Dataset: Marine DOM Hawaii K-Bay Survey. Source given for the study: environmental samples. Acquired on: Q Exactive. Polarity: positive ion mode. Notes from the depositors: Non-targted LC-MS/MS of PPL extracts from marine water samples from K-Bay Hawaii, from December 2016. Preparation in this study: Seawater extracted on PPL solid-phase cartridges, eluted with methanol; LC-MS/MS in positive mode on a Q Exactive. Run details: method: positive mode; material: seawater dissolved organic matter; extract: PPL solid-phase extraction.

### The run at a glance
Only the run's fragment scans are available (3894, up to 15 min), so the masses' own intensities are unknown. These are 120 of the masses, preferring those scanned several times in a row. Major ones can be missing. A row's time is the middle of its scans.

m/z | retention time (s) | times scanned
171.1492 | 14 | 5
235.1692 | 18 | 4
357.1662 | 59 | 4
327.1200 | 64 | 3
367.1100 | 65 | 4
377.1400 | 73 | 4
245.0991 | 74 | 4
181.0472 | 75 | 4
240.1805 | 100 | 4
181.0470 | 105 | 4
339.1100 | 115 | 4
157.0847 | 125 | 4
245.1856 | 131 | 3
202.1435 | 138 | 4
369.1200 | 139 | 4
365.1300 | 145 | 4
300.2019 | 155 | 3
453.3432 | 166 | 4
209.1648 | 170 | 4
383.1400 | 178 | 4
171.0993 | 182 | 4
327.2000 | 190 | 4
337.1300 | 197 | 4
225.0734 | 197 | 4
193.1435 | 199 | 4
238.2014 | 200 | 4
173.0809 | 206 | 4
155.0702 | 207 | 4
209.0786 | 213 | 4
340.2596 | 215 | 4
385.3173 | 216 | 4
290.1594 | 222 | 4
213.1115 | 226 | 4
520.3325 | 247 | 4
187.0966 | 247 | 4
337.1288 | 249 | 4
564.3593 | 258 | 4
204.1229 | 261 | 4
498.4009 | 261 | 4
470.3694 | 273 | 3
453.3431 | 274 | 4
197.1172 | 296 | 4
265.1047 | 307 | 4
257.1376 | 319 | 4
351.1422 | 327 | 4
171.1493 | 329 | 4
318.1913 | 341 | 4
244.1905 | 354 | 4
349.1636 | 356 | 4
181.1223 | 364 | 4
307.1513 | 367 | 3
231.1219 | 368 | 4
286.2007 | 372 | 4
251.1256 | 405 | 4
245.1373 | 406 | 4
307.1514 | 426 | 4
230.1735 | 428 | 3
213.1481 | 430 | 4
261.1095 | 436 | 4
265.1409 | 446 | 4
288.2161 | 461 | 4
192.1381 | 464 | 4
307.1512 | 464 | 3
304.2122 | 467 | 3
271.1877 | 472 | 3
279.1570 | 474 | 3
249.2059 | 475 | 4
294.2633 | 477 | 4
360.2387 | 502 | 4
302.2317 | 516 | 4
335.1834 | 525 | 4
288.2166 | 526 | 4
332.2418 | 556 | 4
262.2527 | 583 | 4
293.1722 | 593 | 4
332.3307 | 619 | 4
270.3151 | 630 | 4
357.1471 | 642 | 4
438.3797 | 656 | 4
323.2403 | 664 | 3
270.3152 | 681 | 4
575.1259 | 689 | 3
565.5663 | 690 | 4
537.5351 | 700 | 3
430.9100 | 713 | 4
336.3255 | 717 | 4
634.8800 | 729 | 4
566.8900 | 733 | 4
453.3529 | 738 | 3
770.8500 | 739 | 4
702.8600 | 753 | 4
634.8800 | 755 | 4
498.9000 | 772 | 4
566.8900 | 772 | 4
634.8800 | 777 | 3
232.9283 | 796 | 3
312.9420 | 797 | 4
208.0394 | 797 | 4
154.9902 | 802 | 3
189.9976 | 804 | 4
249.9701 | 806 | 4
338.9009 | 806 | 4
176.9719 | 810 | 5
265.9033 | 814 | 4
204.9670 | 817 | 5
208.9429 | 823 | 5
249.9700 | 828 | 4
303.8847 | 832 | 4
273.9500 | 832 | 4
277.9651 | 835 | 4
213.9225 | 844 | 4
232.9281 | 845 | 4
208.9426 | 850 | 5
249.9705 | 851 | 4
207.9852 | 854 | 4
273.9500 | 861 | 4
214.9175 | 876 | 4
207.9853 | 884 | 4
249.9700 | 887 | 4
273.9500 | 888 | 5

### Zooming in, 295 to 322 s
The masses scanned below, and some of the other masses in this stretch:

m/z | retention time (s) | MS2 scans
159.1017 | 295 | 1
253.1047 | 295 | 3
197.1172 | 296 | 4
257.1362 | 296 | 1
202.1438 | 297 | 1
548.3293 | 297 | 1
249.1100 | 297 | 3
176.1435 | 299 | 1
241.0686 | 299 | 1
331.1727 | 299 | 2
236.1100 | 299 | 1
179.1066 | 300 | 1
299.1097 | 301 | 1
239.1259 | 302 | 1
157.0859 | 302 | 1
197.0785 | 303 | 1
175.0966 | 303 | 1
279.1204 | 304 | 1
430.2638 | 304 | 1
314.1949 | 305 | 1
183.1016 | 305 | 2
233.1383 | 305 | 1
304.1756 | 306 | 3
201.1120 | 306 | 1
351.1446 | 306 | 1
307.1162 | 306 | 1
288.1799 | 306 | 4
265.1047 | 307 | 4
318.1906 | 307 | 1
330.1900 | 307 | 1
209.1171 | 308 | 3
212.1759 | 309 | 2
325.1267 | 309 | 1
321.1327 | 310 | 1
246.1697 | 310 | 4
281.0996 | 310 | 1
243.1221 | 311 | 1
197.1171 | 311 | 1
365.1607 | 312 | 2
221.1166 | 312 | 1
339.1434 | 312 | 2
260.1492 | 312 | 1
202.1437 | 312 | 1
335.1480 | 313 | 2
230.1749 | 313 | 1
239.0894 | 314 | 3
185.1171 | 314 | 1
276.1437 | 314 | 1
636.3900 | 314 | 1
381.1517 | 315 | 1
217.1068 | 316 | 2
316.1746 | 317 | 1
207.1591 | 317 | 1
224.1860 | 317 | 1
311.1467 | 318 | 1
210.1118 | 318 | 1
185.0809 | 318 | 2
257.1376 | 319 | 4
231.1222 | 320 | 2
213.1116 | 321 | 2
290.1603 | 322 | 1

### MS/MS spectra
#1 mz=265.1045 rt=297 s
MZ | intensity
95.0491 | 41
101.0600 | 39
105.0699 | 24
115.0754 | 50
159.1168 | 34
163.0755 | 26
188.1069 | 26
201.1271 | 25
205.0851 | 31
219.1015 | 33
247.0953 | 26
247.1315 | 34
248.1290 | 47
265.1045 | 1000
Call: Ion C12H18NaO5+, likely [M+Na]+ of C12H18O5; structure open. (p = 0.93).
Peak formulas, by exact mass:
95.0491 = C6H7O+
101.0600 = C5H9O2+
105.0699 = C8H9+
115.0754 = C6H11O2+
163.0755 = C10H11O2+
205.0851 = C12H13O3+
247.0953 = C12H16NaO4+
265.1045 = precursor

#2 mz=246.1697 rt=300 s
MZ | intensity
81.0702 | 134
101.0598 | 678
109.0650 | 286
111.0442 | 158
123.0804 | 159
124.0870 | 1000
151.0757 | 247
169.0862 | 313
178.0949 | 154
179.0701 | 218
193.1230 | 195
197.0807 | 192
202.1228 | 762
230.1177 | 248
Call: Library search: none. Formula: undetermined. Small ions: 81.0702 C6H9+.

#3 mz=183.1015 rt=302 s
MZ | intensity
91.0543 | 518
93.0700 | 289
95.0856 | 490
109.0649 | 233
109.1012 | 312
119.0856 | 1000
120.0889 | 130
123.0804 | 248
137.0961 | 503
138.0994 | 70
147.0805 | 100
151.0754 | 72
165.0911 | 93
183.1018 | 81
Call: The ion is C10H15O3+. A better scan would help confirm this. (p = 0.98).
Peak formulas, by exact mass:
91.0543 = C7H7+
93.0700 = C7H9+
95.0856 = C7H11+
109.0649 = C7H9O+
109.1012 = C8H13+
119.0856 = C9H11+
123.0804 = C8H11O+
137.0961 = C9H13O+
147.0805 = C10H11O+
151.0754 = C9H11O2+
165.0911 = C10H13O2+
183.1018 = precursor

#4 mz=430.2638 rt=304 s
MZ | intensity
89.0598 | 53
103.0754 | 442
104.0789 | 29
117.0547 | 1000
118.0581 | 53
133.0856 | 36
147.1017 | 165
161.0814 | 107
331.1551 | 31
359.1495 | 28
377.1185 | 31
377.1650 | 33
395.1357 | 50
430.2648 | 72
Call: [M+NH4]+ of C18H36O10; a weak lead is COCCOCCOCCOCCOCCOCCOCCOCC(=O)OC or something close to it. (p = 0.51). Class: Carboxylic acids and derivatives.
Peak formulas, by exact mass:
89.0598 = C4H9O2+
103.0754 = C5H11O2+
117.0547 = C5H9O3+
147.1017 = C7H15O3+
161.0814 = C7H13O4+
430.2648 = precursor
Candidates for C18H36O10 [M+NH4]+, with the chance of each:
COCCOCCOCCOCCOCCOCCOCCOCC(=O)OC: 0.34
COCCOCCOCCOCCOCCOCCOCCOCCC(=O)O: 0.07
something else: 0.59

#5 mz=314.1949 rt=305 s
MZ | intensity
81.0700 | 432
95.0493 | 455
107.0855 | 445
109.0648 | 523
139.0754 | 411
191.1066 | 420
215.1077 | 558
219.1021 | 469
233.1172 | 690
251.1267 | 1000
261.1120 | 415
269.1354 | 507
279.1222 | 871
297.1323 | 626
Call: Best ion formula, uncertain: C16H28NO5+. A better scan would help confirm this. (p = 0.75).
Peak formulas, by exact mass:
81.0700 = C6H9+
95.0493 = C6H7O+
107.0855 = C8H11+
109.0648 = C7H9O+
139.0754 = C8H11O2+
215.1077 = C14H15O2+
219.1021 = C13H15O3+
233.1172 = C14H17O3+
251.1267 = C14H19O4+

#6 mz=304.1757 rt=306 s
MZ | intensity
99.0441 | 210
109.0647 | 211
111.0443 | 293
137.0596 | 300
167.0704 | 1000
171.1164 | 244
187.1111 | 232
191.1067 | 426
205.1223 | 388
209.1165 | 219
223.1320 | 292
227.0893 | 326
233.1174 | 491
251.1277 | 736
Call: Ion C14H26NO6+, likely [M+NH4]+ of C14H22O6; structure open. (p = 0.98).
Peak formulas, by exact mass:
99.0441 = C5H7O2+
109.0647 = C7H9O+
111.0443 = C6H7O2+
137.0596 = C8H9O2+
167.0704 = C9H11O3+
171.1164 = C13H15+
187.1111 = C13H15O+
191.1067 = C12H15O2+
205.1223 = C13H17O2+
209.1165 = C12H17O3+
223.1320 = C13H19O3+
233.1174 = C14H17O3+
251.1277 = C14H19O4+

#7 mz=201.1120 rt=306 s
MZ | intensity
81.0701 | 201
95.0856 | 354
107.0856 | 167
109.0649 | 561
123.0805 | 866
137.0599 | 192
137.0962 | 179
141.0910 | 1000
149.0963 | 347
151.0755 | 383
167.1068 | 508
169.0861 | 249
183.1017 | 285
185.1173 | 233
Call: The ion is C10H17O4+. (p = 1.00).
Peak formulas, by exact mass:
81.0701 = C6H9+
95.0856 = C7H11+
107.0856 = C8H11+
109.0649 = C7H9O+
123.0805 = C8H11O+
137.0599 = C8H9O2+
137.0962 = C9H13O+
141.0910 = C8H13O2+
151.0755 = C9H11O2+
169.0861 = C9H13O3+
183.1017 = C10H15O3+

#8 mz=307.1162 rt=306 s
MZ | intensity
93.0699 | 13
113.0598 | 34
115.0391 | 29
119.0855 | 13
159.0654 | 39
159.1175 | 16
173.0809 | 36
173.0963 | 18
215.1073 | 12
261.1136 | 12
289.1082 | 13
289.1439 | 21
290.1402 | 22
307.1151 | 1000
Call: Best ion formula, uncertain: C14H20NaO6+. A better scan would help confirm this. (p = 0.68).
Peak formulas, by exact mass:
93.0699 = C7H9+
113.0598 = C6H9O2+
115.0391 = C5H7O3+
119.0855 = C9H11+
159.0654 = C7H11O4+
159.1175 = C12H15+
173.0809 = C8H13O4+
173.0963 = C12H13O+
215.1073 = C14H15O2+
307.1151 = precursor

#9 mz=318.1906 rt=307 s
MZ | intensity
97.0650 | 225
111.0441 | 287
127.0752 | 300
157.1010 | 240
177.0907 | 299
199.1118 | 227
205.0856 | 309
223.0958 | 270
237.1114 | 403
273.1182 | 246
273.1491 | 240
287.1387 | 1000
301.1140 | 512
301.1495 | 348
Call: Best ion formula, uncertain: C15H28NO6+. The call may need more than this one scan. (p = 0.57).
Peak formulas, by exact mass:
97.0650 = C6H9O+
111.0441 = C6H7O2+
127.0752 = C7H11O2+
157.1010 = C12H13+
199.1118 = C14H15O+
205.0856 = C12H13O3+
223.0958 = C12H15O4+
237.1114 = C13H17O4+

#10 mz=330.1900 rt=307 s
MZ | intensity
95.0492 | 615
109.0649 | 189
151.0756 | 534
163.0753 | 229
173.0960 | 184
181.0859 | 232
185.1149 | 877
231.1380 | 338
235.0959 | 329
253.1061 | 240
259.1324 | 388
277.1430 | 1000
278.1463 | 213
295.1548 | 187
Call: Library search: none. Formula: undetermined.

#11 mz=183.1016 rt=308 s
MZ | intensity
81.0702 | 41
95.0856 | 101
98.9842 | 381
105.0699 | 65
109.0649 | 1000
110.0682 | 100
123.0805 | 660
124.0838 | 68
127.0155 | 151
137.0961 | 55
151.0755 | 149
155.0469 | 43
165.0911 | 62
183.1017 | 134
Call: The ion is C10H15O3+. (p = 1.00).
Peak formulas, by exact mass:
81.0702 = C6H9+
95.0856 = C7H11+
105.0699 = C8H9+
109.0649 = C7H9O+
123.0805 = C8H11O+
137.0961 = C9H13O+
151.0755 = C9H11O2+
165.0911 = C10H13O2+
183.1017 = precursor

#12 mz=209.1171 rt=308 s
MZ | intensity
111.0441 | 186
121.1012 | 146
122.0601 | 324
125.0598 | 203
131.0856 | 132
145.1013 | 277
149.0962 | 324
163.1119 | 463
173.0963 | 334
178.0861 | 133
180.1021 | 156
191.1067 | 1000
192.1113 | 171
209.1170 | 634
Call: The ion is C12H17O3+. (p = 1.00).
Peak formulas, by exact mass:
111.0441 = C6H7O2+
121.1012 = C9H13+
125.0598 = C7H9O2+
131.0856 = C10H11+
145.1013 = C11H13+
149.0962 = C10H13O+
163.1119 = C11H15O+
173.0963 = C12H13O+
191.1067 = C12H15O2+
209.1170 = precursor

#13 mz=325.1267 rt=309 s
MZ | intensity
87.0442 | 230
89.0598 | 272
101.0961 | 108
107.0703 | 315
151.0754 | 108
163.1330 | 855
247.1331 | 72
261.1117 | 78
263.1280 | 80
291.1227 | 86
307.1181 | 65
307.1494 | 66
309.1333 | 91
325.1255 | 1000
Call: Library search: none. Formula candidates: C16H21O7+ 0.67. Top candidate: [M+H]+ of C16H20O7. If C16H21O7+: assigned ions: 307.1181 C16H19O6+, 263.1280 C15H19O4+, 261.1117 C15H17O4+, 247.1331 C15H19O3+, 151.0754 C9H11O2+, 107.0703 C4H11O3+, 101.0961 C6H13O+, 89.0598 C4H9O2+, 87.0442 C4H7O2+.

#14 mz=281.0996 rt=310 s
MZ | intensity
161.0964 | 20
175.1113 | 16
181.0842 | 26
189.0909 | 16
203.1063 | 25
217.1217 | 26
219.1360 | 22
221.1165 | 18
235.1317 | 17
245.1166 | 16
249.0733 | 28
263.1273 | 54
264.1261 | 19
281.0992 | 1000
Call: Best ion formula, uncertain: C12H18NaO6+. (p = 0.59).
Peak formulas, by exact mass:
161.0964 = C11H13O+
181.0842 = C8H14NaO3+
189.0909 = C12H13O2+
249.0733 = C11H14NaO5+
281.0992 = precursor

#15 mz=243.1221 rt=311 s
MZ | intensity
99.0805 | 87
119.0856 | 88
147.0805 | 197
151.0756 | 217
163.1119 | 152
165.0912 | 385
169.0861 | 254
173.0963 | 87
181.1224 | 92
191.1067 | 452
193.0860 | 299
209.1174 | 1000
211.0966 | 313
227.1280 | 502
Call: This mass peaks at the same time as that of scan 1, and the two masses fit one molecule, C12H18O5, as [M+Na]+ there and [M+H]+ here. The ion is then C12H19O5+.

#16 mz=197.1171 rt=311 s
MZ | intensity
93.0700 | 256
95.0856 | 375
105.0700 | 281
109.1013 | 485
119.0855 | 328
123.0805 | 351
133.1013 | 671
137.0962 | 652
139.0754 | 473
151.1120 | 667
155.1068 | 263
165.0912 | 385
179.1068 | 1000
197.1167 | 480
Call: The ion is C11H17O3+. (p = 1.00).
Peak formulas, by exact mass:
93.0700 = C7H9+
95.0856 = C7H11+
105.0700 = C8H9+
109.1013 = C8H13+
119.0855 = C9H11+
123.0805 = C8H11O+
133.1013 = C10H13+
137.0962 = C9H13O+
139.0754 = C8H11O2+
151.1120 = C10H15O+
155.1068 = C9H15O2+
165.0912 = C10H13O2+
179.1068 = C11H15O2+
197.1167 = precursor

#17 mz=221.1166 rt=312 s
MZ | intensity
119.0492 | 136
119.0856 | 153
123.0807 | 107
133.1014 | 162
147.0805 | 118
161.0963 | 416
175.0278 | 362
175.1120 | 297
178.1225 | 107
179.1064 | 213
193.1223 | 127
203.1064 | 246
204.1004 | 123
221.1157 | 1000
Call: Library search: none. Formula: undetermined. Losses from the precursor: H2O to 203.1064, C2H2O to 179.1064, CH2O2 to 175.1120, C2H4O2 to 161.0963. Small ions: 133.1014 C10H13+, 123.0807 C8H11O+, 119.0856 C9H11+.

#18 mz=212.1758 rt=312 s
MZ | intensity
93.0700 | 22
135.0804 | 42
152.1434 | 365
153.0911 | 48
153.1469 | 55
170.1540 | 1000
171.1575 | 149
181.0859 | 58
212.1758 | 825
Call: Ion C11H22N3O+, likely [M+H]+ of C11H21N3O; structure open. (p = 0.80).
Peak formulas, by exact mass:
152.1434 = C10H18N+
170.1540 = C10H20NO+
212.1758 = precursor

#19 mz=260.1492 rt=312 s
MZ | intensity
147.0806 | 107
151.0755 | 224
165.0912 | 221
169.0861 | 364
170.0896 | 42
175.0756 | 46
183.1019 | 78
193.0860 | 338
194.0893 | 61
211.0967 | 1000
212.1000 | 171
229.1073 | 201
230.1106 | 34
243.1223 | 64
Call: Ion C12H22NO5+, likely [M+NH4]+ of C12H18O5; structure open. (p = 0.94).
Peak formulas, by exact mass:
147.0806 = C10H11O+
151.0755 = C9H11O2+
165.0912 = C10H13O2+
169.0861 = C9H13O3+
175.0756 = C11H11O2+
183.1019 = C10H15O3+
193.0860 = C11H13O3+
211.0967 = C11H15O4+
229.1073 = C11H17O5+
243.1223 = C12H19O5+

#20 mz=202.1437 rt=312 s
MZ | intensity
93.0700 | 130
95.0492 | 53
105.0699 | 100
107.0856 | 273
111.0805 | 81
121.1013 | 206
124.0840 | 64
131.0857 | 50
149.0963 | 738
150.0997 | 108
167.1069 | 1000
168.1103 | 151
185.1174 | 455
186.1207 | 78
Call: Ion C10H20NO3+, likely [M+NH4]+ of C10H16O3; structure open. (p = 0.96).
Peak formulas, by exact mass:
93.0700 = C7H9+
95.0492 = C6H7O+
105.0699 = C8H9+
107.0856 = C8H11+
111.0805 = C7H11O+
121.1013 = C9H13+
131.0857 = C10H11+
149.0963 = C10H13O+
167.1069 = C10H15O2+
185.1174 = C10H17O3+
Candidates for C10H16O3 [M+NH4]+, with the chance of each:
CC(=O)CCCCC1CCC(=O)O1 (in silico): 0.17
CC(=O)CCC1CC(=O)OC1(C)C: 0.03
6,6-dimethyl-5-(2-oxopropyl)oxan-2-one, CC(=O)CC1CCC(=O)OC1(C)C: 0.03
something else: 0.77

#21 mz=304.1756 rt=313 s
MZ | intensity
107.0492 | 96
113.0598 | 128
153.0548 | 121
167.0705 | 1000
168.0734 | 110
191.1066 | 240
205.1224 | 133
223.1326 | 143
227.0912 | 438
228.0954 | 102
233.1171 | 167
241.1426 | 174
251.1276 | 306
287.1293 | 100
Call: Ion C14H26NO6+, likely [M+NH4]+ of C14H22O6; structure open. (p = 0.97).
Peak formulas, by exact mass:
107.0492 = C7H7O+
113.0598 = C6H9O2+
153.0548 = C8H9O3+
167.0705 = C9H11O3+
191.1066 = C12H15O2+
205.1224 = C13H17O2+
223.1326 = C13H19O3+
227.0912 = C11H15O5+
233.1171 = C14H17O3+
241.1426 = C13H21O4+
251.1276 = C14H19O4+

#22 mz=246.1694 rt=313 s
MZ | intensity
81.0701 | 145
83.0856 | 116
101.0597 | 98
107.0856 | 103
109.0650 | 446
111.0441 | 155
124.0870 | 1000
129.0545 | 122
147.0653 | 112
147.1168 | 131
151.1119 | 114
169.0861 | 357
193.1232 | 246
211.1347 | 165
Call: Best ion formula, uncertain: C12H24NO4+. (p = 0.81).
Peak formulas, by exact mass:
81.0701 = C6H9+
83.0856 = C6H11+
101.0597 = C5H9O2+
107.0856 = C8H11+
109.0650 = C7H9O+
111.0441 = C6H7O2+
129.0545 = C6H9O3+
147.0653 = C6H11O4+
147.1168 = C11H15+
151.1119 = C10H15O+
169.0861 = C9H13O3+
193.1232 = C12H17O2+
Candidates for C12H20O4 [M+NH4]+, with the chance of each:
3-(5,6-dihydroxyheptyl)-4-methyl-2H-furan-5-one, CC1=C(CCCCC(O)C(C)O)COC1=O: 0.43
something else: 0.57

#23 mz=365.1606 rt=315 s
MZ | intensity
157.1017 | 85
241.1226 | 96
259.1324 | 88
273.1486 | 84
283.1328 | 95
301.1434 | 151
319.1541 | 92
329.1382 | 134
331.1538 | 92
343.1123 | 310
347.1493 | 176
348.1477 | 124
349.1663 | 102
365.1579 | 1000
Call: Ion C19H25O7+, likely [M+H]+ of C19H24O7; structure open. (p = 0.78).
Peak formulas, by exact mass:
157.1017 = C12H13+
241.1226 = C16H17O2+
259.1324 = C16H19O3+
273.1486 = C17H21O3+
283.1328 = C18H19O3+
301.1434 = C18H21O4+
319.1541 = C18H23O5+
329.1382 = C19H21O5+
347.1493 = C19H23O6+
365.1579 = precursor

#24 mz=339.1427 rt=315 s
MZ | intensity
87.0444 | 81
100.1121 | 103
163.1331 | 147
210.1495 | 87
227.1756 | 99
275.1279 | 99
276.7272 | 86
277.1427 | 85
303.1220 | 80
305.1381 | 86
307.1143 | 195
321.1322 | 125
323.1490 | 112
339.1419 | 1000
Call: Ion C17H23O7+, likely [M+H]+ of C17H22O7; structure open. A better scan would help confirm this. (p = 0.72).
Peak formulas, by exact mass:
87.0444 = C4H7O2+
275.1279 = C16H19O4+
277.1427 = C16H21O4+
303.1220 = C17H19O5+
321.1322 = C17H21O6+
339.1419 = precursor

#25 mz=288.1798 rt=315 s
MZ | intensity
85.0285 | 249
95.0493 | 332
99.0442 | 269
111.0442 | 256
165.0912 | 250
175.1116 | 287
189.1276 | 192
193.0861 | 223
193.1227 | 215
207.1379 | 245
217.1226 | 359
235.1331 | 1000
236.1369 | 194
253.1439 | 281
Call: Ion C14H26NO5+, likely [M+NH4]+ of C14H22O5; structure open. (p = 0.96).
Peak formulas, by exact mass:
85.0285 = C4H5O2+
95.0493 = C6H7O+
99.0442 = C5H7O2+
111.0442 = C6H7O2+
175.1116 = C12H15O+
189.1276 = C13H17O+
193.0861 = C11H13O3+
193.1227 = C12H17O2+
207.1379 = C13H19O2+
217.1226 = C14H17O2+
235.1331 = C14H19O3+
253.1439 = C14H21O4+

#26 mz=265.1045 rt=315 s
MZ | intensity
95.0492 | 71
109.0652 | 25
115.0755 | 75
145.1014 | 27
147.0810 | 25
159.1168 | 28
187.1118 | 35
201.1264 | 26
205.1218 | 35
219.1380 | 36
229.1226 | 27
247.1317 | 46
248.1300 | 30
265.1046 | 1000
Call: Ion C12H18NaO5+, likely [M+Na]+ of C12H18O5; structure open. (p = 0.82).
Peak formulas, by exact mass:
95.0492 = C6H7O+
109.0652 = C7H9O+
115.0755 = C6H11O2+
145.1014 = C11H13+
147.0810 = C10H11O+
265.1046 = precursor

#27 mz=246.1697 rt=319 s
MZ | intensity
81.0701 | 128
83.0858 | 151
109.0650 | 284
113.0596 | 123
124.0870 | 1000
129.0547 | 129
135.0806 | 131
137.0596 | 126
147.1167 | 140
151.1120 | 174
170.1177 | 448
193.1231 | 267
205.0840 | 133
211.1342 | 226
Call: Best ion formula, uncertain: C12H24NO4+. (p = 0.66).
Peak formulas, by exact mass:
81.0701 = C6H9+
83.0858 = C6H11+
109.0650 = C7H9O+
113.0596 = C6H9O2+
129.0547 = C6H9O3+
135.0806 = C9H11O+
147.1167 = C11H15+
151.1120 = C10H15O+
170.1177 = C9H16NO2+
193.1231 = C12H17O2+
211.1342 = C12H19O3+

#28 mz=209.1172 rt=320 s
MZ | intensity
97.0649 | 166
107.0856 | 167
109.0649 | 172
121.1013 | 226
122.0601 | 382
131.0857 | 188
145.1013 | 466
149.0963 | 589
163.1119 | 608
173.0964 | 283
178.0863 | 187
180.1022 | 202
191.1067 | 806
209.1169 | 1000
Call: The ion is C12H17O3+. (p = 1.00).
Peak formulas, by exact mass:
97.0649 = C6H9O+
107.0856 = C8H11+
109.0649 = C7H9O+
121.1013 = C9H13+
131.0857 = C10H11+
145.1013 = C11H13+
149.0963 = C10H13O+
163.1119 = C11H15O+
173.0964 = C12H13O+
191.1067 = C12H15O2+
209.1169 = precursor

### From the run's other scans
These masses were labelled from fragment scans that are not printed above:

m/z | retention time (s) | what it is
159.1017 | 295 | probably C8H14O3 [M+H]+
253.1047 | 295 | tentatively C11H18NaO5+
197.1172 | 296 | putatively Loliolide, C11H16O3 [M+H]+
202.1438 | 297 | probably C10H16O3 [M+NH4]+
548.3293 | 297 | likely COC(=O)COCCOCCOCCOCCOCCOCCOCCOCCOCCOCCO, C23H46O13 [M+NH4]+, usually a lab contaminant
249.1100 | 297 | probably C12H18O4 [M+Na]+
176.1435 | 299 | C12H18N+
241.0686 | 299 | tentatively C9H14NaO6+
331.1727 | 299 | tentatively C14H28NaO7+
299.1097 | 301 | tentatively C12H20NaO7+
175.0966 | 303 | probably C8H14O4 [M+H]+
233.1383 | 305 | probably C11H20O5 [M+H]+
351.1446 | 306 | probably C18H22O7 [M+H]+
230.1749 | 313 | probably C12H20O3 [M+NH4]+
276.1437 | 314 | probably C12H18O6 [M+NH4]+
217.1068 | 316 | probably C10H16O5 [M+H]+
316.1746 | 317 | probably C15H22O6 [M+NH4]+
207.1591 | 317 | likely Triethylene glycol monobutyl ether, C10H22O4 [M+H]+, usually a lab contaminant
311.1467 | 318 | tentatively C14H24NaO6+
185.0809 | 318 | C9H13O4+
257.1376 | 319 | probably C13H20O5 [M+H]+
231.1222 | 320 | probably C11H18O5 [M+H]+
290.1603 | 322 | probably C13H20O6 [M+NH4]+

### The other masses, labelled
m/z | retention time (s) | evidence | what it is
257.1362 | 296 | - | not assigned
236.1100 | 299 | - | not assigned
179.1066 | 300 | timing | probably [M+H-H2O]+ of the molecule that gives 197.1172 (putatively Loliolide)
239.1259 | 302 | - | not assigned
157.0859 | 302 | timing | probably [M+H-H2O]+ of the molecule that gives 175.0966 (C8H14O4)
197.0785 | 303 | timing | probably [M+Na]+ of the molecule that gives 175.0966 (C8H14O4)
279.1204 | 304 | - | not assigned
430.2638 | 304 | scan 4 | tentatively COCCOCCOCCOCCOCCOCCOCCOCC(=O)OC or an isomer, C18H36O10 [M+NH4]+, usually a lab contaminant
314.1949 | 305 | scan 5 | tentatively C16H28NO5+
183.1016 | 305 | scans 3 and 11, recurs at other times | probably C10H15O3+ (perhaps background, or a peak's tail)
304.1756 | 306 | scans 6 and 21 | probably C14H22O6 [M+NH4]+
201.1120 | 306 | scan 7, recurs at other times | C10H17O4+ (perhaps background, or a peak's tail)
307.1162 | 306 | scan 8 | tentatively C14H20NaO6+
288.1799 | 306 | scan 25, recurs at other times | probably C14H22O5 [M+NH4]+ (perhaps background, or a peak's tail)
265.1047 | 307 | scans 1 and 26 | probably C12H18O5 [M+Na]+
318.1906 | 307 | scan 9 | tentatively C15H28NO6+
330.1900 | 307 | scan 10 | not assigned
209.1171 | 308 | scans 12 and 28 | C12H17O3+
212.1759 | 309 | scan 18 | probably C11H21N3O [M+H]+
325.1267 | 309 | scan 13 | not assigned
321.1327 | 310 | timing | probably [M+H-H2O]+ of the molecule that gives 339.1434 (C17H22O7)
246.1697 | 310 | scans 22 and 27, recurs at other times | tentatively C12H24NO4+ (perhaps background, or a peak's tail)
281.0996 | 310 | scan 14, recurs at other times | tentatively C12H18NaO6+ (perhaps background, or a peak's tail)
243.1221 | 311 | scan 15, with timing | probably [M+H]+ of the molecule that gives 265.1047 (C12H18O5)
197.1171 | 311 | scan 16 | C11H17O3+
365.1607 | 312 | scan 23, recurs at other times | probably C19H24O7 [M+H]+ (perhaps background, or a peak's tail)
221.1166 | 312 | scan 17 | not assigned
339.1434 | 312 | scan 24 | probably C17H22O7 [M+H]+
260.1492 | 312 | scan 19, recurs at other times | probably C12H18O5 [M+NH4]+ (perhaps background, or a peak's tail)
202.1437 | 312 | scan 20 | probably C10H16O3 [M+NH4]+
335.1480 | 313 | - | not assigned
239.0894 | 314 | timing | probably [M+Na]+ of the molecule that gives 217.1068 (C10H16O5)
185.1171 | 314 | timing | probably [M+H]+ of the molecule that gives 202.1437 (C10H16O3)
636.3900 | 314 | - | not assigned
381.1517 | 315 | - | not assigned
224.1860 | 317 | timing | probably [M+NH4]+ of the molecule that gives 207.1591 (likely Triethylene glycol monobutyl ether), usually a lab contaminant
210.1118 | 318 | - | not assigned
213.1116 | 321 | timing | probably [M+H-H2O]+ of the molecule that gives 231.1222 (C11H18O5)

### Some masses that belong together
- At 296 s, 2 masses probably come from one molecule, putatively Loliolide (C11H16O3): 197.1172 [M+H]+ and 179.1066 [M+H-H2O]+.
- At 303 s, 3 masses probably come from one molecule, C8H14O4: 175.0966 [M+H]+, 197.0785 [M+Na]+ and 157.0859 [M+H-H2O]+.
- At 307 s, 2 masses probably come from one molecule, C12H18O5: 265.1047 [M+Na]+ and 243.1221 [M+H]+.
- At 312 s, 2 masses probably come from one molecule, C17H22O7: 339.1434 [M+H]+ and 321.1327 [M+H-H2O]+.
- At 312 s, 2 masses probably come from one molecule, C10H16O3: 202.1437 [M+NH4]+ and 185.1171 [M+H]+.
- At 316 s, 2 masses probably come from one molecule, C10H16O5: 217.1068 [M+H]+ and 239.0894 [M+Na]+.
- At 317 s, 2 masses probably come from one molecule, likely Triethylene glycol monobutyl ether (C10H22O4), usually a lab contaminant: 207.1591 [M+H]+ and 224.1860 [M+NH4]+.
- At 320 s, 2 masses probably come from one molecule, C11H18O5: 231.1222 [M+H]+ and 213.1116 [M+H-H2O]+.